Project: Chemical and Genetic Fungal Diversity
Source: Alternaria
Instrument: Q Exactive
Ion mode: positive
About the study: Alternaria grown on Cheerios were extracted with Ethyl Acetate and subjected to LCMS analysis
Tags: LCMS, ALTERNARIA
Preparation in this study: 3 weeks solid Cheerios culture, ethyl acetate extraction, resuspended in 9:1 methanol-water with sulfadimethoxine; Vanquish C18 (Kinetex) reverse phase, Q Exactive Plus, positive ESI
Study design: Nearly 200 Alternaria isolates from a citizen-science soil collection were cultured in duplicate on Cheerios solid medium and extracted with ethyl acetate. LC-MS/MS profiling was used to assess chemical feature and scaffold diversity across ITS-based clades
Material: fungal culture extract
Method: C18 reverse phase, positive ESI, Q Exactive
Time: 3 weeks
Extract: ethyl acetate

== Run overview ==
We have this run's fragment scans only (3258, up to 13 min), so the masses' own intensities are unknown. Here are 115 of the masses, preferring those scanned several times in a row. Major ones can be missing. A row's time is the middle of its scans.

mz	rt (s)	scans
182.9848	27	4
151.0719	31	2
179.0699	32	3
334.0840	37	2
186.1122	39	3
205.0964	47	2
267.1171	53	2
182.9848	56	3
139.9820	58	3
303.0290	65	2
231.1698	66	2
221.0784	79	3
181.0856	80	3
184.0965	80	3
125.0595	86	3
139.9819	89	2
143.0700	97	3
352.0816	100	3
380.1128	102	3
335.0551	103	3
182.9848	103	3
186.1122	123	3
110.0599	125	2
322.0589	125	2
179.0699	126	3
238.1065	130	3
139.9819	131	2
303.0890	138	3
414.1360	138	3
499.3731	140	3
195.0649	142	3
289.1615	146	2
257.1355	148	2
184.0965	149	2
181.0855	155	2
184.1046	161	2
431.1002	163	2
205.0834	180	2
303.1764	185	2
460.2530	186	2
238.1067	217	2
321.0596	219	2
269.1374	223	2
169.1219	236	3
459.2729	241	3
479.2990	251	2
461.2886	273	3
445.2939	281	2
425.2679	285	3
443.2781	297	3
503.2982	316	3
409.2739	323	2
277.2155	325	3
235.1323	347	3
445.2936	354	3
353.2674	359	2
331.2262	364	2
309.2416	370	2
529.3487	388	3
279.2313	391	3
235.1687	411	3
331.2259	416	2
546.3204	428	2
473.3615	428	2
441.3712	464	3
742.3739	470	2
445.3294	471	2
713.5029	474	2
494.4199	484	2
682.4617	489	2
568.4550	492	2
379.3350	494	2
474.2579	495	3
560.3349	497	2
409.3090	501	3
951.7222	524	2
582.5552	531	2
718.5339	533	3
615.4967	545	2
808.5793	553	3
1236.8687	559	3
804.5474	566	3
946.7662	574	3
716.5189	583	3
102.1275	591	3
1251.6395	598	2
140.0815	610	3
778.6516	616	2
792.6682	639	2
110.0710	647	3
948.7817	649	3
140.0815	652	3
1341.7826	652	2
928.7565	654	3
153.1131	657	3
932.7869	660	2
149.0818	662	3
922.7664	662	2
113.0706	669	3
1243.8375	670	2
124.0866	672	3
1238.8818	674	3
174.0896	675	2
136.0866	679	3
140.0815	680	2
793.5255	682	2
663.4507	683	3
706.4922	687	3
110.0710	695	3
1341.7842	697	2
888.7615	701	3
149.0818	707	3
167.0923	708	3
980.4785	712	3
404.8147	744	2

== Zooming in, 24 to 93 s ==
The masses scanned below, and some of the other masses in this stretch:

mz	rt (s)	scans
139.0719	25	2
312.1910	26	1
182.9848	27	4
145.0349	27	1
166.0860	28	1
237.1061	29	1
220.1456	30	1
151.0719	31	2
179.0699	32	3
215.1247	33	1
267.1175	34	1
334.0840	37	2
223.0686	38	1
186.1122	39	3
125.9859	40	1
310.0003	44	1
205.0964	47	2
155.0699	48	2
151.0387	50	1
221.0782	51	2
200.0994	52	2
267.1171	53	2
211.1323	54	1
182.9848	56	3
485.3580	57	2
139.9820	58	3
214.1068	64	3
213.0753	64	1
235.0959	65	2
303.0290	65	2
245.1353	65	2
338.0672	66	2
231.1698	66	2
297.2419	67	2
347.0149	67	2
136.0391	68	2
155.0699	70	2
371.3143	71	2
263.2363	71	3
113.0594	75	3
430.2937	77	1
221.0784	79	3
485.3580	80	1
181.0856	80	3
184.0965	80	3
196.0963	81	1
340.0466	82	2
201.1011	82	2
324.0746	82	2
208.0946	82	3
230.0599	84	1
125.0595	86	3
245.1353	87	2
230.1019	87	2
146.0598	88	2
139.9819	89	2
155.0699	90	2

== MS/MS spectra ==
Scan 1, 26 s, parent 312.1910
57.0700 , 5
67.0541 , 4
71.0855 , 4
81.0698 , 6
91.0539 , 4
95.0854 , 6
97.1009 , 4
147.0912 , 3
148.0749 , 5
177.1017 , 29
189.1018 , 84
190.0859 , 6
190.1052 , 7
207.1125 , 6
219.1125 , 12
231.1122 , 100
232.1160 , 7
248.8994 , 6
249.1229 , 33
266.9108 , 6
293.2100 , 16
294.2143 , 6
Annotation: Likely formula C15H22N2O4 ([M+NH4]+, ion C15H26N3O4+).
Candidates for C15H22N2O4 [M+NH4]+, with the chance of each:
0.12 CCOC(c1ccc(NC(C)=O)cc1)C(CO)NC(C)=O (in silico)
0.88 none of these
Assigned peaks:
57.0700 = C4H9+
71.0855 = C5H11+
81.0698 = C6H9+
95.0854 = C7H11+
97.1009 = C7H13+
148.0749 = C9H10NO+
177.1017 = C10H13N2O+
207.1125 = C11H15N2O2+
219.1125 = C12H15N2O2+
231.1122 = C13H15N2O2+
249.1229 = C13H17N2O3+

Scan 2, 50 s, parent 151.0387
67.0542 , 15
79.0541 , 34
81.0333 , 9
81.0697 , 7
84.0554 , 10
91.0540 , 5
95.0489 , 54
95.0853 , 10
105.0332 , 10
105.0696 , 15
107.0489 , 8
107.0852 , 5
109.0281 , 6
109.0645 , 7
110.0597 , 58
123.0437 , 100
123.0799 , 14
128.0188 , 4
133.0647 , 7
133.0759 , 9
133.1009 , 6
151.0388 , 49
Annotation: The ion is C8H7O3+.
Assigned peaks:
67.0542 = C5H7+ loss of C3O3
79.0541 = C6H7+ loss of C2O3
81.0333 = C5H5O+ loss of C3H2O2
95.0489 = C6H7O+ loss of C2O2
105.0332 = C7H5O+ loss of CH2O2
107.0489 = C7H7O+ loss of CO2
109.0281 = C6H5O2+ loss of C2H2O
123.0437 = C7H7O2+ loss of CO
151.0388 = C8H7O3+ precursor

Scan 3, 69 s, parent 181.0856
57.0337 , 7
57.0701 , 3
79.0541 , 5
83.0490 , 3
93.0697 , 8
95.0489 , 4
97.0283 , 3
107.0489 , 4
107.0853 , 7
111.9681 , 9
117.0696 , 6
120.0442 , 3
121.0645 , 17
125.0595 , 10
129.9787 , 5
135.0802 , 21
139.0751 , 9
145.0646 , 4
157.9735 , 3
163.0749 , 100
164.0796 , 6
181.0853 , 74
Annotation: The ion is C10H13O3+.
Assigned peaks:
57.0337 = C3H5O+
79.0541 = C6H7+
93.0697 = C7H9+ loss of C3H4O3
107.0489 = C7H7O+ loss of C3H6O2
107.0853 = C8H11+ loss of C2H2O3
117.0696 = C9H9+ loss of CH2O2 + H2O
121.0645 = C8H9O+ loss of C2H4O2
125.0595 = C7H9O2+ loss of C3H4O
135.0802 = C9H11O+ loss of CH2O2
139.0751 = C8H11O2+ loss of C2H2O
145.0646 = C10H9O+ loss of 2 H2O
163.0749 = C10H11O2+ loss of H2O
181.0853 = C10H13O3+ precursor

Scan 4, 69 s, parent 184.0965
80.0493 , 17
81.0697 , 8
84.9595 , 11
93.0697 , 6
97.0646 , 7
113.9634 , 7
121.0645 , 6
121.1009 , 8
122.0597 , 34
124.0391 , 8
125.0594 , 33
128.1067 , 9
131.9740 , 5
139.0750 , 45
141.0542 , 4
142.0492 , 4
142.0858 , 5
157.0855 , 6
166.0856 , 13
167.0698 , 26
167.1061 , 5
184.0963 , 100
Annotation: The ion is C9H14NO3+.
Assigned peaks:
80.0493 = C5H6N+
81.0697 = C6H9+
93.0697 = C7H9+ loss of C2H5NO3
97.0646 = C6H9O+ loss of C3H5NO2
121.0645 = C8H9O+ loss of CH5NO2
122.0597 = C7H8NO+ loss of C2H6O2
124.0391 = C6H6NO2+ loss of C3H8O
125.0594 = C7H9O2+ loss of C2H5NO
128.1067 = C7H14NO+ loss of C2O2
139.0750 = C8H11O2+ loss of CH3NO
141.0542 = C7H9O3+ loss of C2H5N
142.0492 = C6H8NO3+ loss of C3H6
142.0858 = C7H12NO2+ loss of C2H2O
157.0855 = C8H13O3+ loss of HCN
166.0856 = C9H12NO2+ loss of H2O
167.0698 = C9H11O3+ loss of NH3
184.0963 = C9H14NO3+ precursor

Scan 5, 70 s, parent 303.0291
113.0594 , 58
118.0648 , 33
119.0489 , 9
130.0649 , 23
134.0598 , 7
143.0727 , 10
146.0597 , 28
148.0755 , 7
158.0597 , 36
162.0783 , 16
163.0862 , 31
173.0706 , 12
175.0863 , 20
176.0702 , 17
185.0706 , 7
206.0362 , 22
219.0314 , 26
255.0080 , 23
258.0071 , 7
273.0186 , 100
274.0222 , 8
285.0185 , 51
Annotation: Likely formula C12H12Cl2N2O3 ([M+H]+, ion C12H13Cl2N2O3+).
Assigned peaks:
113.0594 = C6H9O2+
118.0648 = C8H8N+
119.0489 = C8H7O+
130.0649 = C9H8N+
134.0598 = C8H8NO+
143.0727 = C10H9N+•
146.0597 = C9H8NO+
148.0755 = C9H10NO+
158.0597 = C10H8NO+
162.0783 = C9H10N2O+•
163.0862 = C9H11N2O+
173.0706 = C10H9N2O+
175.0863 = C10H11N2O+
176.0702 = C10H10NO2+
185.0706 = C11H9N2O+
206.0362 = C11H9ClNO+ loss of CH4ClNO2
219.0314 = C11H8ClN2O+
255.0080 = C11H9Cl2N2O+ loss of CH4O2
258.0071 = C11H10Cl2NO2+ loss of CH3NO
273.0186 = C11H11Cl2N2O2+ loss of CH2O
285.0185 = C12H11Cl2N2O2+ loss of H2O

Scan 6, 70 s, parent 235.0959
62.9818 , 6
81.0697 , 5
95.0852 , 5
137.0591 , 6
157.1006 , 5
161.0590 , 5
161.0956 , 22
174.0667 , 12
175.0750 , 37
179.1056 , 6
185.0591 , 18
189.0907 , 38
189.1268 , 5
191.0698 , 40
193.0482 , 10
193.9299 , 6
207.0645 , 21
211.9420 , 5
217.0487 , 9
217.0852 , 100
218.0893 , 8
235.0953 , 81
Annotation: Likely formula C13H14O4 ([M+H]+, ion C13H15O4+).
Assigned peaks:
81.0697 = C6H9+
95.0852 = C7H11+
137.0591 = C8H9O2+ loss of C5H6O2
157.1006 = C12H13+ loss of CH2O4
161.0590 = C10H9O2+ loss of C3H6O2
161.0956 = C11H13O+ loss of C2H2O3
174.0667 = C11H10O2+•
175.0750 = C11H11O2+ loss of C2H4O2
179.1056 = C11H15O2+ loss of C2O2
185.0591 = C12H9O2+
189.0907 = C12H13O2+ loss of CH2O2
191.0698 = C11H11O3+ loss of C2H4O
193.0482 = C10H9O4+ loss of C3H6
207.0645 = C11H11O4+ loss of C2H4
217.0852 = C13H13O3+ loss of H2O
235.0953 = C13H15O4+ precursor

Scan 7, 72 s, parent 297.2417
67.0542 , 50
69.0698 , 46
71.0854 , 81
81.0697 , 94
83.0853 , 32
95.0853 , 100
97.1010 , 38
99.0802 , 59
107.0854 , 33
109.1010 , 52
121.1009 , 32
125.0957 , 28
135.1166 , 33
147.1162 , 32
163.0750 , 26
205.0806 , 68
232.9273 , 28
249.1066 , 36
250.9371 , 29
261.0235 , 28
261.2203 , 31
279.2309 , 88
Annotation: The ion is C18H33O3+.
Assigned peaks:
67.0542 = C5H7+
69.0698 = C5H9+
71.0854 = C5H11+
81.0697 = C6H9+
83.0853 = C6H11+
95.0853 = C7H11+
97.1010 = C7H13+
99.0802 = C6H11O+
107.0854 = C8H11+
109.1010 = C8H13+
121.1009 = C9H13+
125.0957 = C8H13O+
135.1166 = C10H15+
147.1162 = C11H15+
261.2203 = C18H29O+ loss of 2 H2O
279.2309 = C18H31O2+ loss of H2O

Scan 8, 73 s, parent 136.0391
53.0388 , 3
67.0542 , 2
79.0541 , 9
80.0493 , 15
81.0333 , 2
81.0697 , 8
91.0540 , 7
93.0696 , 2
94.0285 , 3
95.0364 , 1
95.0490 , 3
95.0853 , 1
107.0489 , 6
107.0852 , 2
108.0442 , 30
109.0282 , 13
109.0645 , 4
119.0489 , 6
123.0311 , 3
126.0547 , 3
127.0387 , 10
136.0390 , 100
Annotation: The ion is C7H6NO2+.
Assigned peaks:
53.0388 = C4H5+ loss of C3HNO2
80.0493 = C5H6N+ loss of C2O2
81.0333 = C5H5O+ loss of C2HNO
94.0285 = C5H4NO+ loss of C2H2O
108.0442 = C6H6NO+ loss of CO
109.0282 = C6H5O2+ loss of HCN
136.0390 = C7H6NO2+ precursor

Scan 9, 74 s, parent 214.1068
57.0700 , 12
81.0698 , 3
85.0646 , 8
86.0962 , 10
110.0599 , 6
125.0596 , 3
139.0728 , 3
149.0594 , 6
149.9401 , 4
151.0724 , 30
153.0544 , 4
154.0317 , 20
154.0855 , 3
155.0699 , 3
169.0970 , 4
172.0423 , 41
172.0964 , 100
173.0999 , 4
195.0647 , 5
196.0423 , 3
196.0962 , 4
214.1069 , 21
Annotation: The ion is C10H16NO4+.
Assigned peaks:
57.0700 = C4H9+
85.0646 = C5H9O+
86.0962 = C5H12N+
110.0599 = C6H8NO+
149.0594 = C9H9O2+
172.0964 = C8H14NO3+ loss of C2H2O
196.0962 = C10H14NO3+ loss of H2O
214.1069 = C10H16NO4+ precursor

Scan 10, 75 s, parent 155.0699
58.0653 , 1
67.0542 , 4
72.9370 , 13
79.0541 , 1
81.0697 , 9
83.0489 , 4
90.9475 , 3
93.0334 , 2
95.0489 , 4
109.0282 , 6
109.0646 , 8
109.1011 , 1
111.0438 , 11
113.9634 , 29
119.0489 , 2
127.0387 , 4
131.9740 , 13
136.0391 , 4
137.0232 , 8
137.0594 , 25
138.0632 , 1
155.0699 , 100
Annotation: Likely formula C8H10O3 ([M+H]+, ion C8H11O3+).
Assigned peaks:
67.0542 = C5H7+ loss of C3H4O3
79.0541 = C6H7+ loss of C2H4O3
81.0697 = C6H9+ loss of C2H2O3
83.0489 = C5H7O+ loss of C3H4O2
93.0334 = C6H5O+ loss of C2H6O2
95.0489 = C6H7O+ loss of C2H4O2
109.0282 = C6H5O2+ loss of C2H6O
109.0646 = C7H9O+ loss of CH2O2
111.0438 = C6H7O2+ loss of C2H4O
119.0489 = C8H7O+ loss of 2 H2O
127.0387 = C6H7O3+ loss of C2H4
137.0594 = C8H9O2+ loss of H2O
155.0699 = C8H11O3+ precursor

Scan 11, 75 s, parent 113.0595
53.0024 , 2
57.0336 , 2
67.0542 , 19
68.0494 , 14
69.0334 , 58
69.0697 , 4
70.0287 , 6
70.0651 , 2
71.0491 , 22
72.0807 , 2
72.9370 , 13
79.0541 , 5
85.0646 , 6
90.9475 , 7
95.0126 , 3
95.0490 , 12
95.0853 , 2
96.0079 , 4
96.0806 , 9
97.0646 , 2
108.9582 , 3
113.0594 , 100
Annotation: The ion is C6H9O2+.
Candidates for C6H10O3 [M+H-H2O]+, with the chance of each:
0.14 (Hydroxyethyl)methacrylate, C=C(C)C(=O)OCCO
0.86 none of these
Assigned peaks:
57.0336 = C3H5O+ loss of C3H4O
67.0542 = C5H7+ loss of CH2O2
69.0334 = C4H5O+ loss of C2H4O
69.0697 = C5H9+ loss of CO2
71.0491 = C4H7O+ loss of C2H2O
85.0646 = C5H9O+ loss of CO
95.0490 = C6H7O+ loss of H2O
113.0594 = C6H9O2+ precursor

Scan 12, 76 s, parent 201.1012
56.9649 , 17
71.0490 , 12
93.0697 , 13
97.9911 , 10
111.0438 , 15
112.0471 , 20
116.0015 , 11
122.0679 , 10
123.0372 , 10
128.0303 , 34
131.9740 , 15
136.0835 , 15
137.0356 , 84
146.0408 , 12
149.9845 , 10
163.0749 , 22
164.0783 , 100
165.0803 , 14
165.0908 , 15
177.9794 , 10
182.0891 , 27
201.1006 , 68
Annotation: Small ions: 93.0697 C7H9+, 71.0490 C4H7O+. No formula scored well. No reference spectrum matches.

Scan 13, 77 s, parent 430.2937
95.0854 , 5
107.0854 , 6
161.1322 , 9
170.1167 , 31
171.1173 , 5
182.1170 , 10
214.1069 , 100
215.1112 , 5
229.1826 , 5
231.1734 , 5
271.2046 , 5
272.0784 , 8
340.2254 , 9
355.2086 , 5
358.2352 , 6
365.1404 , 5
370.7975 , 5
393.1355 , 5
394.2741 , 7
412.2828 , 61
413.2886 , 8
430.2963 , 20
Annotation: C26H39NO4, [M+H]+: CCC(C)c1c(O)c(C(=O)C2C3C(C)CC(C)CC3C=CC2C2(C)OC2C)c(O)n1C or an isomer (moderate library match).
Assigned peaks:
95.0854 = C7H11+
107.0854 = C8H11+
161.1322 = C12H17+
170.1167 = C9H16NO2+
182.1170 = C10H16NO2+
214.1069 = C10H16NO4+
231.1734 = C16H23O+
340.2254 = C22H30NO2+ loss of C4H10O2
394.2741 = C26H36NO2+ loss of 2 H2O
412.2828 = C26H38NO3+ loss of H2O
430.2963 = C26H40NO4+ precursor

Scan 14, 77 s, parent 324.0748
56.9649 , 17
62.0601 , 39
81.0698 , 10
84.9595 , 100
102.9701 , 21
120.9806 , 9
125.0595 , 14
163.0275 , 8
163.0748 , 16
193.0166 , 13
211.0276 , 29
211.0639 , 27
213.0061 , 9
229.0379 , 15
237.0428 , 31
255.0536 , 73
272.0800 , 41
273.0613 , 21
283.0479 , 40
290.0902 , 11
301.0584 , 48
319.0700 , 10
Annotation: Likely calcium adduct ion: CaC13H18NO6+.

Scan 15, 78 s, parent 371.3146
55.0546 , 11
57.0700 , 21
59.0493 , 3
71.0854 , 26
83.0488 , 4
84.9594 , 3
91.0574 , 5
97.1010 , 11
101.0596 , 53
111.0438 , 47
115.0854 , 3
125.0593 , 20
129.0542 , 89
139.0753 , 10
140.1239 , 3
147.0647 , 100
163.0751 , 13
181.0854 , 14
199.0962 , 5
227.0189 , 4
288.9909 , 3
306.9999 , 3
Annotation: C22H42O4, [M+H]+: Di(2-ethylhexyl) adipate or an isomer (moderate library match). CCCCC(CC)COC(=O)CCCCC(=O)OCC(CC)CCCC. Compound class: Fatty Acyls.
Assigned peaks:
55.0546 = C4H7+
57.0700 = C4H9+
71.0854 = C5H11+
83.0488 = C5H7O+
101.0596 = C5H9O2+
111.0438 = C6H7O2+
129.0542 = C6H9O3+
147.0647 = C6H11O4+

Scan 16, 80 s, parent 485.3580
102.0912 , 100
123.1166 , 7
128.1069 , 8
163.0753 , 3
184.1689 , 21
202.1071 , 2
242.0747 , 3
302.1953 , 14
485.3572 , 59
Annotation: [M+H]+ of C26H48N2O6, probably CC1(C)CC(OC(=O)CCC(=O)OC2CC(C)(C)N(CCO)C(C)(C)C2)CC(C)(C)N1CCO. Likely class: Piperidines.
Candidates for C26H48N2O6 [M+H]+, with the chance of each:
0.72 CC1(C)CC(OC(=O)CCC(=O)OC2CC(C)(C)N(CCO)C(C)(C)C2)CC(C)(C)N1CCO
0.04 CCON1C(C)(C)CC(OC(=O)CCC(=O)OC2CC(C)(C)N(OCC)C(C)(C)C2)CC1(C)C
0.24 none of these
Assigned peaks:
102.0912 = C5H12NO+
123.1166 = C9H15+
128.1069 = C7H14NO+
184.1689 = C11H22NO+
302.1953 = C15H28NO5+
485.3572 = C26H49N2O6+ precursor

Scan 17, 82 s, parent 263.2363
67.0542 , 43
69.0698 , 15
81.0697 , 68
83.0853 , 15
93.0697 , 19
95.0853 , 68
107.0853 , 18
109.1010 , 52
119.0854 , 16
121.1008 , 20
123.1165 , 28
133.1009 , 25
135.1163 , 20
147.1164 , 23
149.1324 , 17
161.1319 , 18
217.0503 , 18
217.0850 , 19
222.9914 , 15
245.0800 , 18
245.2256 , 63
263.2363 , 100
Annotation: The ion is C18H31O+. Likely class: Fatty Acyls.
Assigned peaks:
67.0542 = C5H7+
69.0698 = C5H9+
81.0697 = C6H9+
83.0853 = C6H11+
93.0697 = C7H9+
95.0853 = C7H11+
107.0853 = C8H11+
109.1010 = C8H13+
119.0854 = C9H11+
121.1008 = C9H13+
123.1165 = C9H15+
133.1009 = C10H13+
135.1163 = C10H15+
147.1164 = C11H15+
149.1324 = C11H17+
161.1319 = C12H17+
245.2256 = C18H29+ loss of H2O
263.2363 = C18H31O+ precursor

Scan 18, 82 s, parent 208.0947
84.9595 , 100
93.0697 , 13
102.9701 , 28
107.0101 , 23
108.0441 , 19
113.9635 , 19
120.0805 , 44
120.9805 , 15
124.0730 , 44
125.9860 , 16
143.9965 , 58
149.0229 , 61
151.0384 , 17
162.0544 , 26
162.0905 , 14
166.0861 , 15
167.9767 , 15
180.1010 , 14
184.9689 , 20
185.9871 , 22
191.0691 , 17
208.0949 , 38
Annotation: Ion formula probably C9H15NNaO3+. Another ion of the same compound would help confirm this. Some main peaks are unassigned, so the spectrum may be mixed.

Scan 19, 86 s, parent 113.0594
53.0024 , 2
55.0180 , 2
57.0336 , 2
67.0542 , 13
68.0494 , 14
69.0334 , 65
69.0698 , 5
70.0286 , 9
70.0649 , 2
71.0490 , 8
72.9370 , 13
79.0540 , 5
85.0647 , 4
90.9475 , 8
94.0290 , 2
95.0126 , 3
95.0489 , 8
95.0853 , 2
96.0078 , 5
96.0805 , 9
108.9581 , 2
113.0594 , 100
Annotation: The ion is C6H9O2+.
Candidates for C6H10O3 [M+H-H2O]+, with the chance of each:
0.14 (Hydroxyethyl)methacrylate, C=C(C)C(=O)OCCO
0.86 none of these
Assigned peaks:
67.0542 = C5H7+ loss of CH2O2
69.0334 = C4H5O+ loss of C2H4O
69.0698 = C5H9+ loss of CO2
71.0490 = C4H7O+ loss of C2H2O
85.0647 = C5H9O+ loss of CO
95.0489 = C6H7O+ loss of H2O
113.0594 = C6H9O2+ precursor

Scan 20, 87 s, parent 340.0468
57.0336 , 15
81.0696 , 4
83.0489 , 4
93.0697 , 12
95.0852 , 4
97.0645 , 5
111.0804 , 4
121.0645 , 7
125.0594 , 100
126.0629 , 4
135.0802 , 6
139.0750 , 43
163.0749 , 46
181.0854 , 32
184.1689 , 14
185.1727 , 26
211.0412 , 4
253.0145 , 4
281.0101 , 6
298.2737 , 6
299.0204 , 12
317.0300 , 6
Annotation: Small ions: 135.0802 C9H11O+, 125.0594 C7H9O2+, 121.0645 C8H9O+, 93.0697 C7H9+, 57.0336 C3H5O+. Candidate ion formulas, none certain: C14H14NO7S+, score 0.39. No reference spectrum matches.

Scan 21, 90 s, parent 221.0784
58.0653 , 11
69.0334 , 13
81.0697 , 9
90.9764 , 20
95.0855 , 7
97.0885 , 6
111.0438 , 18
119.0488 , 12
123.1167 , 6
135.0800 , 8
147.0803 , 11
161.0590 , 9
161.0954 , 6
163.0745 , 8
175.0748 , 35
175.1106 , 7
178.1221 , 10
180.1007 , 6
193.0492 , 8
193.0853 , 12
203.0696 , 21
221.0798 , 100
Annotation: Possibly a dimer of the ion at 111.0438. Small ions: 135.0800 C9H11O+, 111.0438 C6H7O2+, 95.0855 C7H11+, 81.0697 C6H9+, 69.0334 C4H5O+, 58.0653 C3H8N+. No formula scored well. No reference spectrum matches.

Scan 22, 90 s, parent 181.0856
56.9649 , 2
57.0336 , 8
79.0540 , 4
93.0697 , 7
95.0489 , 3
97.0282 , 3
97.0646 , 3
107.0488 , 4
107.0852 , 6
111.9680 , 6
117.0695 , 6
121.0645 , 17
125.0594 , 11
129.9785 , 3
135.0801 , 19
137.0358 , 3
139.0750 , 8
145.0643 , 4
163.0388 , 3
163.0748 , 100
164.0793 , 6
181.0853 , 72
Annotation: The ion is C10H13O3+.
Assigned peaks:
57.0336 = C3H5O+
79.0540 = C6H7+
93.0697 = C7H9+ loss of C3H4O3
107.0488 = C7H7O+ loss of C3H6O2
107.0852 = C8H11+ loss of C2H2O3
117.0695 = C9H9+ loss of CH2O2 + H2O
121.0645 = C8H9O+ loss of C2H4O2
125.0594 = C7H9O2+ loss of C3H4O
135.0801 = C9H11O+ loss of CH2O2
139.0750 = C8H11O2+ loss of C2H2O
145.0643 = C10H9O+ loss of 2 H2O
163.0748 = C10H11O2+ loss of H2O
181.0853 = C10H13O3+ precursor

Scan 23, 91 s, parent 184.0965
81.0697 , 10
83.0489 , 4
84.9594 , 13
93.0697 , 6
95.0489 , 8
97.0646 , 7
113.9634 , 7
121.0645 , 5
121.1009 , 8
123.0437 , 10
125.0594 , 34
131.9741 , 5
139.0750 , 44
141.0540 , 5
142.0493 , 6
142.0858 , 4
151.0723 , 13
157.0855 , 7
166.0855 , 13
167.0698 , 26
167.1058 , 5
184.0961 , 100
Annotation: Likely formula C9H13NO3 ([M+H]+, ion C9H14NO3+).
Candidates for C9H13NO3 [M+H]+, with the chance of each:
0.19 3-Aipta, CC(=O)C1=C(O)C(C(C)C)NC1=O
0.81 none of these
Assigned peaks:
81.0697 = C6H9+
83.0489 = C5H7O+
93.0697 = C7H9+ loss of C2H5NO3
95.0489 = C6H7O+ loss of C3H7NO2
97.0646 = C6H9O+ loss of C3H5NO2
121.0645 = C8H9O+ loss of CH5NO2
123.0437 = C7H7O2+ loss of C2H7NO
125.0594 = C7H9O2+ loss of C2H5NO
139.0750 = C8H11O2+ loss of CH3NO
141.0540 = C7H9O3+ loss of C2H5N
142.0493 = C6H8NO3+ loss of C3H6
142.0858 = C7H12NO2+ loss of C2H2O
157.0855 = C8H13O3+ loss of HCN
166.0855 = C9H12NO2+ loss of H2O
167.0698 = C9H11O3+ loss of NH3
184.0961 = C9H14NO3+ precursor

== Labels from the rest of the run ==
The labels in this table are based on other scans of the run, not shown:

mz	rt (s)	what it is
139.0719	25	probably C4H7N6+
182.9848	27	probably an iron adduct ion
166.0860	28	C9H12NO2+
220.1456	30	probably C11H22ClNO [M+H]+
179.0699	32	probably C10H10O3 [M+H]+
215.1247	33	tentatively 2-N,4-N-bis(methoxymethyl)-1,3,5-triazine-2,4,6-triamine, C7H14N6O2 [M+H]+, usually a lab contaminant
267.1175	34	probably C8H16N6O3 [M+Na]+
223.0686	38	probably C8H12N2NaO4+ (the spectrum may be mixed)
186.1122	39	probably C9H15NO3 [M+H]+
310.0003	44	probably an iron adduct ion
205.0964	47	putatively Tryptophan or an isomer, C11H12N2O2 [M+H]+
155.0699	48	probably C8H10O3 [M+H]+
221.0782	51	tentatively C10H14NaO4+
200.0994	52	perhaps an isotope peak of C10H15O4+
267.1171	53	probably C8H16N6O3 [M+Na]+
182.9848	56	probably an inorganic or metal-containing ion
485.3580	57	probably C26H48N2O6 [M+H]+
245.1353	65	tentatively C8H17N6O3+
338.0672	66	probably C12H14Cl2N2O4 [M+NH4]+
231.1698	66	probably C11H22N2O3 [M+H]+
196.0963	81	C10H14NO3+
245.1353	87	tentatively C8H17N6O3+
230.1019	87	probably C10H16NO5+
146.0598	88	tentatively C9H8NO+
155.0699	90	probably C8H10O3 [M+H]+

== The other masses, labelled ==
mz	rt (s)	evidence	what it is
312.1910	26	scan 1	probably C15H22N2O4 [M+NH4]+
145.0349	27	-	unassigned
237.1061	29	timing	probably [M+Na]+ of the molecule that gives 215.1247 (C7H14N6O2), usually a lab contaminant
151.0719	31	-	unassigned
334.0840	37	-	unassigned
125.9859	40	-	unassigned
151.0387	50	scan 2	C8H7O3+
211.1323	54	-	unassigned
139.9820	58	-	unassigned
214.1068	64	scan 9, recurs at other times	C10H16NO4+ (perhaps background, or a peak's tail)
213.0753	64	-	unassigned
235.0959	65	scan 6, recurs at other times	probably C13H14O4 [M+H]+ (perhaps background, or a peak's tail)
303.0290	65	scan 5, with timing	probably [M+H-H2O]+ of the molecule that gives 338.0672 (C12H14Cl2N2O4)
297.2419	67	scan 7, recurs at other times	C18H33O3+ (perhaps background, or a peak's tail)
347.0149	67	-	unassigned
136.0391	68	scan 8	C7H6NO2+
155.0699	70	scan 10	probably C8H10O3 [M+H]+
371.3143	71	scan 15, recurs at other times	tentatively Di(2-ethylhexyl) adipate or an isomer, C22H42O4 [M+H]+, usually a lab contaminant (perhaps background, or a peak's tail)
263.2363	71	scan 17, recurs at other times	C18H31O+ (perhaps background, or a peak's tail)
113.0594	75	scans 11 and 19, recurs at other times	C6H9O2+ (perhaps background, or a peak's tail)
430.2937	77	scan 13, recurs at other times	tentatively CCC(C)c1c(O)c(C(=O)C2C3C(C)CC(C)CC3C=CC2C2(C)OC2C)c(O)n1C or an isomer, C26H39NO4 [M+H]+ (perhaps background, or a peak's tail)
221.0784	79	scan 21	unassigned
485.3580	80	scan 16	likely CC1(C)CC(OC(=O)CCC(=O)OC2CC(C)(C)N(CCO)C(C)(C)C2)CC(C)(C)N1CCO, C26H48N2O6 [M+H]+, usually a lab contaminant
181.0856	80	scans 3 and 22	C10H13O3+
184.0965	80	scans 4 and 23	probably C9H13NO3 [M+H]+
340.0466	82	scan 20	unassigned
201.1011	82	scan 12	unassigned
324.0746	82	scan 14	probably a calcium adduct ion
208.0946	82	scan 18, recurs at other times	tentatively C9H15NNaO3+ (the spectrum may be mixed) (perhaps background, or a peak's tail)
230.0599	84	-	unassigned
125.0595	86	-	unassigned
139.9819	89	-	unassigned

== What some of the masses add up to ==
- At 33 s, 2 masses probably come from one molecule, tentatively 2-N,4-N-bis(methoxymethyl)-1,3,5-triazine-2,4,6-triamine (C7H14N6O2), usually a lab contaminant: 215.1247 [M+H]+ and 237.1061 [M+Na]+.
- At 66 s, 2 masses probably come from one molecule, C12H14Cl2N2O4: 338.0672 [M+NH4]+ and 303.0290 [M+H-H2O]+.